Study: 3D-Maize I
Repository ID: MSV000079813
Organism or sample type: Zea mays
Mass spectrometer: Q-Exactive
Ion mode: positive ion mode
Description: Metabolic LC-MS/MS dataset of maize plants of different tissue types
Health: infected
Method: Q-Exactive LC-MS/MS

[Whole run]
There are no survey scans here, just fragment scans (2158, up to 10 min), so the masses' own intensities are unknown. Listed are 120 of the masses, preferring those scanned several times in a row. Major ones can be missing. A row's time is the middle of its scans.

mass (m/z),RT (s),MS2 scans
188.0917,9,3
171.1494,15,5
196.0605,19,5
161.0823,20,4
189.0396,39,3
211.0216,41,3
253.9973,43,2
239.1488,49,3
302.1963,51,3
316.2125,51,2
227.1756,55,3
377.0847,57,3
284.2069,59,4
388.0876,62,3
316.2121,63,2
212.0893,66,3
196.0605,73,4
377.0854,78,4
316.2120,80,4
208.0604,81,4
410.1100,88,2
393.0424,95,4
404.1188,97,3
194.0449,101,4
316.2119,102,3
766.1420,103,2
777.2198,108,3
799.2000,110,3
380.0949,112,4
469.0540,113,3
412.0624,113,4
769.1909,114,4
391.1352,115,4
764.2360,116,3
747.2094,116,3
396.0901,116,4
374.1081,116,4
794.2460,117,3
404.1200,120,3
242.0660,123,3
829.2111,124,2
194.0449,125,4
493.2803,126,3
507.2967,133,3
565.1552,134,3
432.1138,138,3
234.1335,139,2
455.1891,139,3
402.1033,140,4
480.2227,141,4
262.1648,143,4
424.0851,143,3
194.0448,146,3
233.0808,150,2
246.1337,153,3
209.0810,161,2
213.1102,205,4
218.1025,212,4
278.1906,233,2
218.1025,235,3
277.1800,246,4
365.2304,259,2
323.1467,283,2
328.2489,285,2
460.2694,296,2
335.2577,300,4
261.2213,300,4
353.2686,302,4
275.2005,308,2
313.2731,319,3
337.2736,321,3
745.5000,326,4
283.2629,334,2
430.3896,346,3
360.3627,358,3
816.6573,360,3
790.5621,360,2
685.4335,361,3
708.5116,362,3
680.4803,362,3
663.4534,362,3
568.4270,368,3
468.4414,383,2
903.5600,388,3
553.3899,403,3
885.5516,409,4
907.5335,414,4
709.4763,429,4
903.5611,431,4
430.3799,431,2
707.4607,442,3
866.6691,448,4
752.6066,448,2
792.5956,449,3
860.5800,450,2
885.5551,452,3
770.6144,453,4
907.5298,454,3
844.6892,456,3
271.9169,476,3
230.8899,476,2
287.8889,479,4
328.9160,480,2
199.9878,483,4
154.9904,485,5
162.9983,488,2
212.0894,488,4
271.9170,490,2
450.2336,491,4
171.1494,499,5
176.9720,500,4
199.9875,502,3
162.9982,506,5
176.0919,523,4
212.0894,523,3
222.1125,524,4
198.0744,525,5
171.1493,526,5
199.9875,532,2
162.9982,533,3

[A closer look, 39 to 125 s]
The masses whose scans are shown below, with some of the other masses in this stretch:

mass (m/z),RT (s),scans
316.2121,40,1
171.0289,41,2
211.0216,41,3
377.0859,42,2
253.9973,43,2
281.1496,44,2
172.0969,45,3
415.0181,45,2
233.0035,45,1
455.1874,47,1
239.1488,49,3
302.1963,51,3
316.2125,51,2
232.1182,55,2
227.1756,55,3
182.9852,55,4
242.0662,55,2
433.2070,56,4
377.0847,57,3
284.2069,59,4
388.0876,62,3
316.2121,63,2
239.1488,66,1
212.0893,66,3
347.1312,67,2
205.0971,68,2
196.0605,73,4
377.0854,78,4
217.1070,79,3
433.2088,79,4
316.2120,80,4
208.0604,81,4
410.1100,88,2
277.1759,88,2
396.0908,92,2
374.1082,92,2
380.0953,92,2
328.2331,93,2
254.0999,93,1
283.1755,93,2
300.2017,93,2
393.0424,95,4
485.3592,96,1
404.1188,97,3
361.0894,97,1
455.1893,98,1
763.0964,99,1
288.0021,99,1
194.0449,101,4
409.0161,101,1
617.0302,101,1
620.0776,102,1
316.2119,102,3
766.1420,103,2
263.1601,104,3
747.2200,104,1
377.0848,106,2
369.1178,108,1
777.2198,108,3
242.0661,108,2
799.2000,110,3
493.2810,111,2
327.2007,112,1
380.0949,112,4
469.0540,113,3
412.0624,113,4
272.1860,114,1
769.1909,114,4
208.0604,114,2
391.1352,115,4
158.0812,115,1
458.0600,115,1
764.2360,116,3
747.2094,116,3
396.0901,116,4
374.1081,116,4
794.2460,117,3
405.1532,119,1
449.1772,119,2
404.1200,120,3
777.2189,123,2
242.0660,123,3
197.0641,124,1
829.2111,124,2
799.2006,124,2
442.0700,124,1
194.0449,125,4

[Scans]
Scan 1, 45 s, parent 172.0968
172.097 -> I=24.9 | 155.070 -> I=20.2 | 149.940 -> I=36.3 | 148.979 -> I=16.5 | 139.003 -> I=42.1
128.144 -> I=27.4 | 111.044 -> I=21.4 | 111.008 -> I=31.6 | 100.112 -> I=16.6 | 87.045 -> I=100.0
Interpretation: Precursor loses NH3 to 155.070. The ion is C8H14NO3+. This scan alone may not settle the call.

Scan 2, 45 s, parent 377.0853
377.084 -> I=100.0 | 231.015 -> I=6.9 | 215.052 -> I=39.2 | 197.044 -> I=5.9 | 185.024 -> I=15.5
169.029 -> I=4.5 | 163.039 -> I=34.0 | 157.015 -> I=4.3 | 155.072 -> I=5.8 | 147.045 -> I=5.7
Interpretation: Peaks explained: 231.015 C8H7O8+, 215.052 C7H12NaO6+, 163.039 C9H7O3+. Tentatively Chlorogenic Acid, O=C(C=Cc1ccc(O)c(O)c1)OC1CC(O)(C(=O)O)CC(O)C1O (C16H18O9, [M+Na]+). Estimated probability 0.52. Class: Organooxygen compounds.
Structure candidates for C16H18O9 [M+Na]+, most likely first:
Chlorogenic Acid, O=C(C=Cc1ccc(O)c(O)c1)OC1CC(O)(C(=O)O)CC(O)C1O (0.52)
Cryptochlorogenic acid, O=C(C=Cc1ccc(O)c(O)c1)OC1C(O)CC(O)(C(=O)O)CC1O (0.13)
1-Caffeoylquinic acid, O=C(C=Cc1ccc(O)c(O)c1)OC1(C(=O)O)CC(O)C(O)C(O)C1 (0.06)
O=C(C=Cc1ccc(O)c(O)c1)OC1CC(O)C(C(=O)O)C(O)C1O (0.05)
O=C(C=Cc1cccc(O)c1O)OC1C(O)CC(O)(C(=O)O)CC1O (0.04)
other (0.20)

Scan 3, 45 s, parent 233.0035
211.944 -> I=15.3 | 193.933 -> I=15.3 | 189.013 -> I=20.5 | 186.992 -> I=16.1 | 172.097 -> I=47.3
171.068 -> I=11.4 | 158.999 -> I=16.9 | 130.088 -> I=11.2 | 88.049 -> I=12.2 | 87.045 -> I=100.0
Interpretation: Precursor loses CO2 to 189.013. No formula scored well. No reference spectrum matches.

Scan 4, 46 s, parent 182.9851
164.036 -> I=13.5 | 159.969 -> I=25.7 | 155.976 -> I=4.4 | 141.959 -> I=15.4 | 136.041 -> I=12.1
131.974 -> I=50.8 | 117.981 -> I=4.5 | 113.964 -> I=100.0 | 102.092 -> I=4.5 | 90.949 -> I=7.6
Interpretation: Likely inorganic or metal-containing ion. Estimated probability 0.80.

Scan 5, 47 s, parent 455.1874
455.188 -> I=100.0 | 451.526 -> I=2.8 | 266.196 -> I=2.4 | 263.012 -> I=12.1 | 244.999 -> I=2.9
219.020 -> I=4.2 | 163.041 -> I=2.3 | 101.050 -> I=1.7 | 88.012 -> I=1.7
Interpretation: The ion is C20H32NaO10+. Another ion of the same compound would help confirm this.

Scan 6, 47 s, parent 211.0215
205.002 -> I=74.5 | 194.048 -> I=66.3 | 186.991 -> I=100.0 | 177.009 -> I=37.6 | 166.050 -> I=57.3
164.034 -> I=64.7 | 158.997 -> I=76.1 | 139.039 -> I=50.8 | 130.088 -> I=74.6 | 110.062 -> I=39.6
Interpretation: The ion is C7H8NaO6+. Another ion of the same compound would help confirm this. Much of the strong signal is not assigned to this ion.

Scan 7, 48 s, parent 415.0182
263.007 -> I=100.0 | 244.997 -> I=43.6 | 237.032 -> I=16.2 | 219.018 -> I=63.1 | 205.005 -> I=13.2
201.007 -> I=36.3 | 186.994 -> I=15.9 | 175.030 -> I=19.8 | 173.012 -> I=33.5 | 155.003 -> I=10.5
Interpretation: Likely metal adduct ion. Estimated probability 0.69.

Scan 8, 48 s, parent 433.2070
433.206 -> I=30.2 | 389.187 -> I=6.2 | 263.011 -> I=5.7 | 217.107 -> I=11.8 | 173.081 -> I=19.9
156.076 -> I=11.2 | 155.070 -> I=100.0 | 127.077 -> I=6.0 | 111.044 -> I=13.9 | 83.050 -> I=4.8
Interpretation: Fragment formulas: 217.107 C10H17O5+, 173.081 C8H13O4+, 155.070 C8H11O3+, 111.044 C6H7O2+. Tentatively 1,4,7,14,17,20-hexaoxacyclohexacosane-8,13,21,26-tetrone, O=C1CCCCC(=O)OCCOCCOC(=O)CCCCC(=O)OCCOCCO1 (C20H32O10, [M+H]+). Estimated probability 0.66. Class: Carboxylic acids and derivatives.
Structure candidates for C20H32O10 [M+H]+, most likely first:
1,4,7,14,17,20-hexaoxacyclohexacosane-8,13,21,26-tetrone, O=C1CCCCC(=O)OCCOCCOC(=O)CCCCC(=O)OCCOCCO1 (0.66)
other (0.34)

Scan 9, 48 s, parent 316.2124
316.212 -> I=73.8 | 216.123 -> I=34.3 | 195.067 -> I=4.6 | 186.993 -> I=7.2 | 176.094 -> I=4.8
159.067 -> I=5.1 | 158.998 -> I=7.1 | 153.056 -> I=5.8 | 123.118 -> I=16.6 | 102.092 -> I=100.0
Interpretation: Best ion formula, uncertain: C16H30NO5+. The call may need more than this one scan. Estimated probability 0.72.

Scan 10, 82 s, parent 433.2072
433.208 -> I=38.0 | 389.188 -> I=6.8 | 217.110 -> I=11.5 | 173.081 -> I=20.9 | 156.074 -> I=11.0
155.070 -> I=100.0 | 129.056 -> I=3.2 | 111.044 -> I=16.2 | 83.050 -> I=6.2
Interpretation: Tentatively Lactone G (AA-DEG), O=C1CCCCC(=O)OCCOCCO1 (C10H16O5, [2M+H]+). Another ion of the same compound would help confirm this. Estimated probability 0.58.

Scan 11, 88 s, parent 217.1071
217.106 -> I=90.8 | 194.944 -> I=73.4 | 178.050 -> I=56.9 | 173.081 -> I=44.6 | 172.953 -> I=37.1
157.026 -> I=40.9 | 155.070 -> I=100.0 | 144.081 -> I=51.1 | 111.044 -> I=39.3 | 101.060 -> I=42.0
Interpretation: Fragment formulas: 173.081 C8H13O4+, 155.070 C8H11O3+. Best ion formula, uncertain: C10H17O5+. Much of the strong signal is not assigned to this ion.

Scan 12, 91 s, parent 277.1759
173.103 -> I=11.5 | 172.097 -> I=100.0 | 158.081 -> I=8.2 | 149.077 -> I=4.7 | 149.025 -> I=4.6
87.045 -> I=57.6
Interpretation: Assigned ions: 172.097 C8H14NO3+, 158.081 C7H12NO3+, 87.045 C4H7O2+. Best ion formula, uncertain: C12H25N2O5+. Estimated probability 0.90.

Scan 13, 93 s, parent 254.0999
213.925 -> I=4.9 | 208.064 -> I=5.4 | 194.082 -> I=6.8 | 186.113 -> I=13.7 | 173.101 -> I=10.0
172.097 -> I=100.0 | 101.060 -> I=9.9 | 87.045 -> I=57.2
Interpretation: Peaks explained: 186.113 C9H16NO3+, 172.097 C8H14NO3+, 101.060 C5H9O2+, 87.045 C4H7O2+. Tentatively 2-[acetyl(2-acetyloxyethyl)amino]ethyl acetate, CC(=O)OCCN(CCOC(C)=O)C(C)=O (C10H17NO5, [M+Na]+). Estimated probability 0.64.
Structure candidates for C10H17NO5 [M+Na]+, most likely first:
2-[acetyl(2-acetyloxyethyl)amino]ethyl acetate, CC(=O)OCCN(CCOC(C)=O)C(C)=O (0.64)
other (0.36)

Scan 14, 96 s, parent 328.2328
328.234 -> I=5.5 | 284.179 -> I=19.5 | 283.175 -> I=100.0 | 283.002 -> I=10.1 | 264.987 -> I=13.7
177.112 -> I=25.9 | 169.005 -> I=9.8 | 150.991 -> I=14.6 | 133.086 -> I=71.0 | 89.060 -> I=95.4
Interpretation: Precursor loses C2H7N to 283.175. Tentatively CCOCCOCCOCCOCCOCCOCCO (C14H30O7, [M+NH4]+). Estimated probability 0.60. Class: Organooxygen compounds.
Structure candidates for C14H30O7 [M+NH4]+, most likely first:
CCOCCOCCOCCOCCOCCOCCO (0.60)
other (0.40)

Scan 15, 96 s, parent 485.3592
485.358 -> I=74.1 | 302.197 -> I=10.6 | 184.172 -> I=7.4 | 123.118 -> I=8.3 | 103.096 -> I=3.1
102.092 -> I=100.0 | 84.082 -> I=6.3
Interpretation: Likely formula C26H48N2O6 ([M+H]+, ion C26H49N2O6+). This scan alone may not settle the call. Estimated probability 0.88.
Structure candidates for C26H48N2O6 [M+H]+, most likely first:
CC1(C)CC(OC(=O)CCC(=O)OC2CC(C)(C)N(CCO)C(C)(C)C2)CC(C)(C)N1CCO (0.40)
CCON1C(C)(C)CC(OC(=O)CCC(=O)OC2CC(C)(C)N(OCC)C(C)(C)C2)CC1(C)C (0.04)
other (0.56)

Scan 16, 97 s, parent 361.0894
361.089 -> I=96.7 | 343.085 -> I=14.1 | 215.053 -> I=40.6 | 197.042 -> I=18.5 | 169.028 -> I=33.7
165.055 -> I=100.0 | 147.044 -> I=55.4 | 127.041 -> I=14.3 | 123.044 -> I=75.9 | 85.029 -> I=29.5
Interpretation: Assigned ions: 215.053 C7H12NaO6+, 165.055 C9H9O3+, 147.044 C9H7O2+, 123.044 C7H7O2+. Likely formula C16H18O8 ([M+Na]+, ion C16H18NaO8+). Estimated probability 0.99. Class: Organooxygen compounds.
Structure candidates for C16H18O8 [M+Na]+, most likely first:
O=C(C=Cc1ccc(O)cc1)OC1CC(O)(C(=O)O)CC(O)C1O (0.25)
4-P-Coumaroylquinic acid, O=C(C=Cc1ccc(O)cc1)OC1C(O)CC(O)(C(=O)O)CC1O (0.13)
O=C(C=Cc1ccc(O)cc1)OC(=O)C1(O)CC(O)C(O)C(O)C1 (0.05)
O=C(C=Cc1ccc(O)cc1)OC1(C(=O)O)CC(O)C(O)C(O)C1 (0.04)
other (0.53)

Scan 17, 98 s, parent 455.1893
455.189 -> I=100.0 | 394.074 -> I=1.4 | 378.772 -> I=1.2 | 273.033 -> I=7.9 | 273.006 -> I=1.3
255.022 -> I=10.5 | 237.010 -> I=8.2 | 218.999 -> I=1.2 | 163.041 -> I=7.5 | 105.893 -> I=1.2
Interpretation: The ion is C20H32NaO10+. Another ion of the same compound would help confirm this.

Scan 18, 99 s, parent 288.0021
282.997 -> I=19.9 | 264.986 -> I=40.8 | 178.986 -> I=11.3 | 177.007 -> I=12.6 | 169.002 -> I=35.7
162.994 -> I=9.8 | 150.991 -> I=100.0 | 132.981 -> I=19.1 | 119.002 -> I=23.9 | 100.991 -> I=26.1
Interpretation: Reads as calcium adduct ion (CaC9H9N2O5Na+). Estimated probability 0.73.

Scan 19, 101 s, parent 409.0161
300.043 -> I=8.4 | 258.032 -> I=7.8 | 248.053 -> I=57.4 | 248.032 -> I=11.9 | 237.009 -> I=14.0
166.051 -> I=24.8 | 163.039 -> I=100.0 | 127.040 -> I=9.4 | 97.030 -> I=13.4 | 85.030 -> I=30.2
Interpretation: Best ion formula, uncertain: C15H14KO11+. Another ion of the same compound would help confirm this. Estimated probability 0.54.

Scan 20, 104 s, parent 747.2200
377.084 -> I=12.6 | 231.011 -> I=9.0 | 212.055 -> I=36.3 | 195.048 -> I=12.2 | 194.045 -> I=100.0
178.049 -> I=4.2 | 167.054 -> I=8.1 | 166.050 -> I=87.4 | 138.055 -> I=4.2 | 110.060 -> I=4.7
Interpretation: Tentative formulas, best first: C29H39N4O19+ 0.09. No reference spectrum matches.

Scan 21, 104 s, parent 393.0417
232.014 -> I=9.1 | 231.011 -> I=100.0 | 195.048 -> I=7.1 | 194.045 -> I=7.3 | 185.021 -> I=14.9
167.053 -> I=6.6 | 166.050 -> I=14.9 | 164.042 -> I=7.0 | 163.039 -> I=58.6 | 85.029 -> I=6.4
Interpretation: Fragments: 231.011 C6H8NaO8+, 185.021 C9H6NaO3+, 163.039 C9H7O3+. Tentatively 2-O-Caffeoylhydroxycitric acid, O=C(O)CC(O)(C(=O)O)C(OC(=O)C=Cc1ccc(O)c(O)c1)C(=O)O (C15H14O11, [M+Na]+). Estimated probability 0.56.
Structure candidates for C15H14O11 [M+Na]+, most likely first:
2-O-Caffeoylhydroxycitric acid, O=C(O)CC(O)(C(=O)O)C(OC(=O)C=Cc1ccc(O)c(O)c1)C(=O)O (0.56)
other (0.44)

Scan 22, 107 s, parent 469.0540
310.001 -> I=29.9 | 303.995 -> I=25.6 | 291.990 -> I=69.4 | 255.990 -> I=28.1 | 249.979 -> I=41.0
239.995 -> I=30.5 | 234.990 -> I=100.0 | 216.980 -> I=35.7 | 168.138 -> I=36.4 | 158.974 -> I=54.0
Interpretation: Likely metal adduct ion. Estimated probability 0.52.

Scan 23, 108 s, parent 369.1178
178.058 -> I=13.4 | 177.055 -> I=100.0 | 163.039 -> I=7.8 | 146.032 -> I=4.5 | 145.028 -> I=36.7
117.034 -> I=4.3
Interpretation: Peaks explained: 177.055 C10H9O3+, 163.039 C9H7O3+, 145.028 C9H5O2+, 117.034 C8H5O+. Tentatively 3-O-Feruloylquinic acid, COc1cc(C=CC(=O)OC2CC(O)(C(=O)O)CC(O)C2O)ccc1O (C17H20O9, [M+H]+). Estimated probability 0.69. Class: Organooxygen compounds.
Structure candidates for C17H20O9 [M+H]+, most likely first:
3-O-Feruloylquinic acid, COc1cc(C=CC(=O)OC2CC(O)(C(=O)O)CC(O)C2O)ccc1O (0.69)
COc1ccc(C=CC(=O)OC2CC(O)(C(=O)O)CC(O)C2O)cc1O (0.08)
4-Feruloylquinic acid, COc1cc(C=CC(=O)OC2C(O)CC(O)(C(=O)O)CC2O)ccc1O (0.04)
other (0.19)

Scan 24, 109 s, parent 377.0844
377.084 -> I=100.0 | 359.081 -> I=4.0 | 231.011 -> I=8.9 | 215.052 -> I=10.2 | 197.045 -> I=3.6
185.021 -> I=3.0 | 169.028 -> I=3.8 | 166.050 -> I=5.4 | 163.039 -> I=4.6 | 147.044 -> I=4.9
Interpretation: Assigned product ions: 231.011 C6H8NaO8+, 215.052 C7H12NaO6+, 147.044 C9H7O2+. [M+Na]+ of C16H18O9; probably Chlorogenic Acid, O=C(C=Cc1ccc(O)c(O)c1)OC1CC(O)(C(=O)O)CC(O)C1O or a near isomer. Estimated probability 0.77.
Structure candidates for C16H18O9 [M+Na]+, most likely first:
Chlorogenic Acid, O=C(C=Cc1ccc(O)c(O)c1)OC1CC(O)(C(=O)O)CC(O)C1O (0.28)
Cryptochlorogenic acid, O=C(C=Cc1ccc(O)c(O)c1)OC1C(O)CC(O)(C(=O)O)CC1O (0.12)
O=C(C=Cc1ccc(O)cc1)OC1C(O)C(O)CC(O)(C(=O)O)C1O (0.06)
1-Caffeoylquinic acid, O=C(C=Cc1ccc(O)c(O)c1)OC1(C(=O)O)CC(O)C(O)C(O)C1 (0.04)
other (0.50)

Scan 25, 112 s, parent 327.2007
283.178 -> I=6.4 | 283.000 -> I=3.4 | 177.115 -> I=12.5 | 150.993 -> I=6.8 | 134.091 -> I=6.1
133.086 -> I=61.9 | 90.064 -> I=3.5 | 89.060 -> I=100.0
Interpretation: [M+H]+ of C14H30O8, probably heptaethylene glycol, OCCOCCOCCOCCOCCOCCOCCO. Estimated probability 0.78. Class: Organooxygen compounds. This scan alone may not settle the call.
Structure candidates for C14H30O8 [M+H]+, most likely first:
heptaethylene glycol, OCCOCCOCCOCCOCCOCCOCCO (0.78)
other (0.22)

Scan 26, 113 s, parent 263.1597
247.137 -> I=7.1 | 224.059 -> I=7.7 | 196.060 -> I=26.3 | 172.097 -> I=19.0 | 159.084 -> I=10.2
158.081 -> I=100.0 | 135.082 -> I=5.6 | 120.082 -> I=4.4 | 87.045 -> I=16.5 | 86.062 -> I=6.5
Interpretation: Precursor loses C3H9NO2 to 172.097. Low-mass fragments fit 87.045 C4H7O2+. Tentative formulas, best first: C11H23N2O5+ 0.25. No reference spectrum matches.

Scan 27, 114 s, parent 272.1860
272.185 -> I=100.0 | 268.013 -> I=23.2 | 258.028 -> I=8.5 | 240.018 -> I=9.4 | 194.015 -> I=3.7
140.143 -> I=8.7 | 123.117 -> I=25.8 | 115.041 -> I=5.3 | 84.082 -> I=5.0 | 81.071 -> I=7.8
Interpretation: Precursor loses C5H8O4 to 140.143. Tentatively CC1(C)CC(OC(=O)CCCC(=O)O)CC(C)(C)N1 or a related isomer (C14H25NO4, [M+H]+).

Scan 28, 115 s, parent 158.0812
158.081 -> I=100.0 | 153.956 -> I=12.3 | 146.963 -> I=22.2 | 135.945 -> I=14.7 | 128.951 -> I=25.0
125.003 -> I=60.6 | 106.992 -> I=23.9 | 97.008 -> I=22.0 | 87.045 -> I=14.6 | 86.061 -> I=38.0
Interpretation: The ion is C7H12NO3+. Another ion of the same compound would help confirm this. Much of the strong signal is not assigned to this ion.

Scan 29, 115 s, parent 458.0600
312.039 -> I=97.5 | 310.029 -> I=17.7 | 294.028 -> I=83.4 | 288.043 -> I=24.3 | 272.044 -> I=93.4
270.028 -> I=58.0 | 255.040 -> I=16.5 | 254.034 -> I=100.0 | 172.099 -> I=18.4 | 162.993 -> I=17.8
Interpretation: No formula scored well. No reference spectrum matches.

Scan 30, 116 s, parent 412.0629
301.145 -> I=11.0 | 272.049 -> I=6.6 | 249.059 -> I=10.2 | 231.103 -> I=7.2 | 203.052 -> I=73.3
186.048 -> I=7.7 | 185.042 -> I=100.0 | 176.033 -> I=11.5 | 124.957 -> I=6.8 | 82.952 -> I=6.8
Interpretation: Best ion formula, uncertain: C15H19KNO10+. Another ion of the same compound would help confirm this.

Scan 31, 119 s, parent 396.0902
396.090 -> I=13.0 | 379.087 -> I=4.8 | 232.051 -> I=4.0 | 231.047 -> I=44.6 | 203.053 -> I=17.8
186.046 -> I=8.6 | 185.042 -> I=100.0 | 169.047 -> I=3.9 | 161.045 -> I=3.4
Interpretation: Assigned ions: 231.047 C7H12NaO7+, 203.053 C6H12NaO6+, 185.042 C6H10NaO5+. [M+Na]+ of C15H19NO10; probably DIMBOA + O-Hex, COc1ccc2c(c1)OC(OC1OC(CO)C(O)C(O)C1O)C(=O)N2O or a near isomer. Estimated probability 0.86.

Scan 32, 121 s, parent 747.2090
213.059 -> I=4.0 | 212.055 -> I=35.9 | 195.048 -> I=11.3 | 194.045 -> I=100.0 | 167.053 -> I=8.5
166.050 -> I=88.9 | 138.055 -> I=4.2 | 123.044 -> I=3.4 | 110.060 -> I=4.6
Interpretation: Best ion formula, uncertain: C30H39N2O20+. Estimated probability 0.88. Class: Organooxygen compounds.

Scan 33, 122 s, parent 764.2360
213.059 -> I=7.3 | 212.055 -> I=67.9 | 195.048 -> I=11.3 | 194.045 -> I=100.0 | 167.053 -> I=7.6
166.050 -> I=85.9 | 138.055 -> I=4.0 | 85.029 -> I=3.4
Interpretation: [2M+NH4]+ of C15H19NO10; probably DIMBOA + O-Hex, COc1ccc2c(c1)OC(OC1OC(CO)C(O)C(O)C1O)C(=O)N2O or a near isomer. Estimated probability 0.81. Class: Organooxygen compounds. Another ion of the same compound would help confirm this.

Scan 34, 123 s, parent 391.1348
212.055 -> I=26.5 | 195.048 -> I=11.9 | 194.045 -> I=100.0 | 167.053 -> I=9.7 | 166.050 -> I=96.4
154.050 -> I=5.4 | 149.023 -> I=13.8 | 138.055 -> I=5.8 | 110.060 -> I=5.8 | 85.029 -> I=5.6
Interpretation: Appears at about the same time as scan 31, and the two masses fit one molecule, C15H19NO10, as [M+Na]+ there and [M+NH4]+ here. Fragments: 212.055 C9H10NO5+, 194.045 C9H8NO4+, 166.050 C8H8NO3+. [M+NH4]+ of C15H19NO10: DIMBOA + O-Hex, COc1ccc2c(c1)OC(OC1OC(CO)C(O)C(O)C1O)C(=O)N2O, or an isomer much like it. Estimated probability 0.90. Class: Organooxygen compounds.

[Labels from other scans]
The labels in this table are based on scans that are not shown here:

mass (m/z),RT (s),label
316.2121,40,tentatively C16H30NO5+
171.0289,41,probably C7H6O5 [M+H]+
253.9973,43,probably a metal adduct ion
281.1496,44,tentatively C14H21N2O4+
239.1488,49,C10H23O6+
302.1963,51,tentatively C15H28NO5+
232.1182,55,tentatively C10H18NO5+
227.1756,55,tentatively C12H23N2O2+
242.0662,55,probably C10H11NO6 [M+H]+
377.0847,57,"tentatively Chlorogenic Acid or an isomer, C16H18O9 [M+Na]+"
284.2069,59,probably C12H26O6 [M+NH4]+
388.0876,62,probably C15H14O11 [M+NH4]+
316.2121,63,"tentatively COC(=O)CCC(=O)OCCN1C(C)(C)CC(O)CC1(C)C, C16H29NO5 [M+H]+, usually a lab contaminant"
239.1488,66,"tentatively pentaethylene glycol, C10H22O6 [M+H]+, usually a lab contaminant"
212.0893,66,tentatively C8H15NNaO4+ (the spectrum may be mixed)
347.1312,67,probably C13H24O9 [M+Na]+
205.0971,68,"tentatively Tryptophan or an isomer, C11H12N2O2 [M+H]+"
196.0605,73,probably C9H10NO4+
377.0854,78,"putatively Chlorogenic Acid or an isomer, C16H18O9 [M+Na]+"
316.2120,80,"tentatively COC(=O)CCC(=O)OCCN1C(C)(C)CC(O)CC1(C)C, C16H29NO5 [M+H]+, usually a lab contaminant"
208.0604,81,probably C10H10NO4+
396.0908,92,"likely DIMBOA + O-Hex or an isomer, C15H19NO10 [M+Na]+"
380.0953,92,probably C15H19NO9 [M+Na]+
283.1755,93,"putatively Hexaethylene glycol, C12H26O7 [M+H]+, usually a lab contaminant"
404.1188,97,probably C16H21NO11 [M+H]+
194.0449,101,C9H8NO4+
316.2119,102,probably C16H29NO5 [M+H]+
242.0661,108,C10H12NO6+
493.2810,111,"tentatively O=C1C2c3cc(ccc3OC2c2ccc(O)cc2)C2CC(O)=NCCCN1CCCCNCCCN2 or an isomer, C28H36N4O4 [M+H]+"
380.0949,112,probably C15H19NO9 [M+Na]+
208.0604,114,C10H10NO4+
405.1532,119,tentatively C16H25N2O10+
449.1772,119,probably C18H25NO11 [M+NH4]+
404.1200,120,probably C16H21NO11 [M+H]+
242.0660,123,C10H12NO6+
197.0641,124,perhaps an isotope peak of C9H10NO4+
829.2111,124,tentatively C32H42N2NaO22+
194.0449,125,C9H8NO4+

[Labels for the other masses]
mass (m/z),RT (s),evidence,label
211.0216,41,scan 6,probably C7H8NaO6+ (the spectrum may be mixed)
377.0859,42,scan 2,"tentatively Chlorogenic Acid, C16H18O9 [M+Na]+"
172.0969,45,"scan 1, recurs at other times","probably C8H14NO3+ (perhaps background, or a peak's tail)"
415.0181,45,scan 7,probably a metal adduct ion
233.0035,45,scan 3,unlabelled
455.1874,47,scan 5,probably C20H32NaO10+
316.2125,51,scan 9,tentatively C16H30NO5+
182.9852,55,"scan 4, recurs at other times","probably an inorganic or metal-containing ion (perhaps background, or a peak's tail)"
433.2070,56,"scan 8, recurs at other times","tentatively 1,4,7,14,17,20-hexaoxacyclohexacosane-8,13,21,26-tetrone, C20H32O10 [M+H]+, usually a lab contaminant (perhaps background, or a peak's tail)"
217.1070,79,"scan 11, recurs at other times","tentatively C10H17O5+ (the spectrum may be mixed) (perhaps background, or a peak's tail)"
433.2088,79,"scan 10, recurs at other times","tentatively Lactone G (AA-DEG), C10H16O5 [2M+H]+, usually a lab contaminant (perhaps background, or a peak's tail)"
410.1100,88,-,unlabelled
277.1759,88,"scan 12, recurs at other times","tentatively C12H25N2O5+ (perhaps background, or a peak's tail)"
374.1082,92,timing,probably [M+H]+ of the molecule that gives 396.0908 (likely DIMBOA + O-Hex or an isomer)
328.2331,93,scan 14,"tentatively CCOCCOCCOCCOCCOCCOCCO, C14H30O7 [M+NH4]+, usually a lab contaminant"
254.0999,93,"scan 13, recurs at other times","tentatively 2-[acetyl(2-acetyloxyethyl)amino]ethyl acetate, C10H17NO5 [M+Na]+, usually a lab contaminant (perhaps background, or a peak's tail)"
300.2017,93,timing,"probably [M+NH4]+ of the molecule that gives 283.1755 (putatively Hexaethylene glycol), usually a lab contaminant"
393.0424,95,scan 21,"tentatively 2-O-Caffeoylhydroxycitric acid, C15H14O11 [M+Na]+"
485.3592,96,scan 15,probably C26H48N2O6 [M+H]+
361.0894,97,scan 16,probably C16H18O8 [M+Na]+
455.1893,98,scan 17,probably C20H32NaO10+
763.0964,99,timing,probably [2M+Na]+ of the molecule that gives 393.0424 (tentatively 2-O-Caffeoylhydroxycitric acid)
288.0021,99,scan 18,probably a calcium adduct ion
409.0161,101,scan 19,tentatively C15H14KO11+
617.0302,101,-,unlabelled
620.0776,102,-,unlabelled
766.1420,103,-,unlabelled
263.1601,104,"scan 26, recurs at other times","unlabelled (perhaps background, or a peak's tail)"
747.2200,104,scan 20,unlabelled
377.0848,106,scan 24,"likely Chlorogenic Acid or an isomer, C16H18O9 [M+Na]+"
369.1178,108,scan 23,"tentatively 3-O-Feruloylquinic acid, C17H20O9 [M+H]+"
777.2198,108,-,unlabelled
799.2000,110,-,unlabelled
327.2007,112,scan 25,"likely heptaethylene glycol, C14H30O8 [M+H]+, usually a lab contaminant"
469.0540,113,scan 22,probably a metal adduct ion
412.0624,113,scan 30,tentatively C15H19KNO10+
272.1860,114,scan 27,"tentatively CC1(C)CC(OC(=O)CCCC(=O)O)CC(C)(C)N1 or an isomer, C14H25NO4 [M+H]+"
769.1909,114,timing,probably [2M+Na]+ of the molecule that gives 391.1352 (DIMBOA + O-Hex or an isomer)
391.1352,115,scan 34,"DIMBOA + O-Hex or an isomer, C15H19NO10 [M+NH4]+"
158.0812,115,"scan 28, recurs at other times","probably C7H12NO3+ (the spectrum may be mixed) (perhaps background, or a peak's tail)"
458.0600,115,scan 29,unlabelled
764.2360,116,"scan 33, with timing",probably [2M+NH4]+ of the molecule that gives 391.1352 (DIMBOA + O-Hex or an isomer)
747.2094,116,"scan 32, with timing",probably [2M+H]+ of the molecule that gives 391.1352 (DIMBOA + O-Hex or an isomer)
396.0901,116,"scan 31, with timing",probably [M+Na]+ of the molecule that gives 391.1352 (DIMBOA + O-Hex or an isomer)
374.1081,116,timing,probably [M+H]+ of the molecule that gives 391.1352 (DIMBOA + O-Hex or an isomer)
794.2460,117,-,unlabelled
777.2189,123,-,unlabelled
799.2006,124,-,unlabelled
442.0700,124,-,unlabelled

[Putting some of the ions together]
- At 92 s, 2 masses probably come from one molecule, likely DIMBOA + O-Hex or an isomer (C15H19NO10): 396.0908 [M+Na]+ and 374.1082 [M+H]+.
- At 93 s, 2 masses probably come from one molecule, putatively Hexaethylene glycol (C12H26O7), usually a lab contaminant: 283.1755 [M+H]+ and 300.2017 [M+NH4]+.
- At 95 s, 2 masses probably come from one molecule, tentatively 2-O-Caffeoylhydroxycitric acid (C15H14O11): 393.0424 [M+Na]+ and 763.0964 [2M+Na]+.
- At 115 s, 6 masses probably come from one molecule, DIMBOA + O-Hex or an isomer (C15H19NO10): 391.1352 [M+NH4]+, 374.1081 [M+H]+, 396.0901 [M+Na]+, 747.2094 [2M+H]+, 769.1909 [2M+Na]+ and 764.2360 [2M+NH4]+.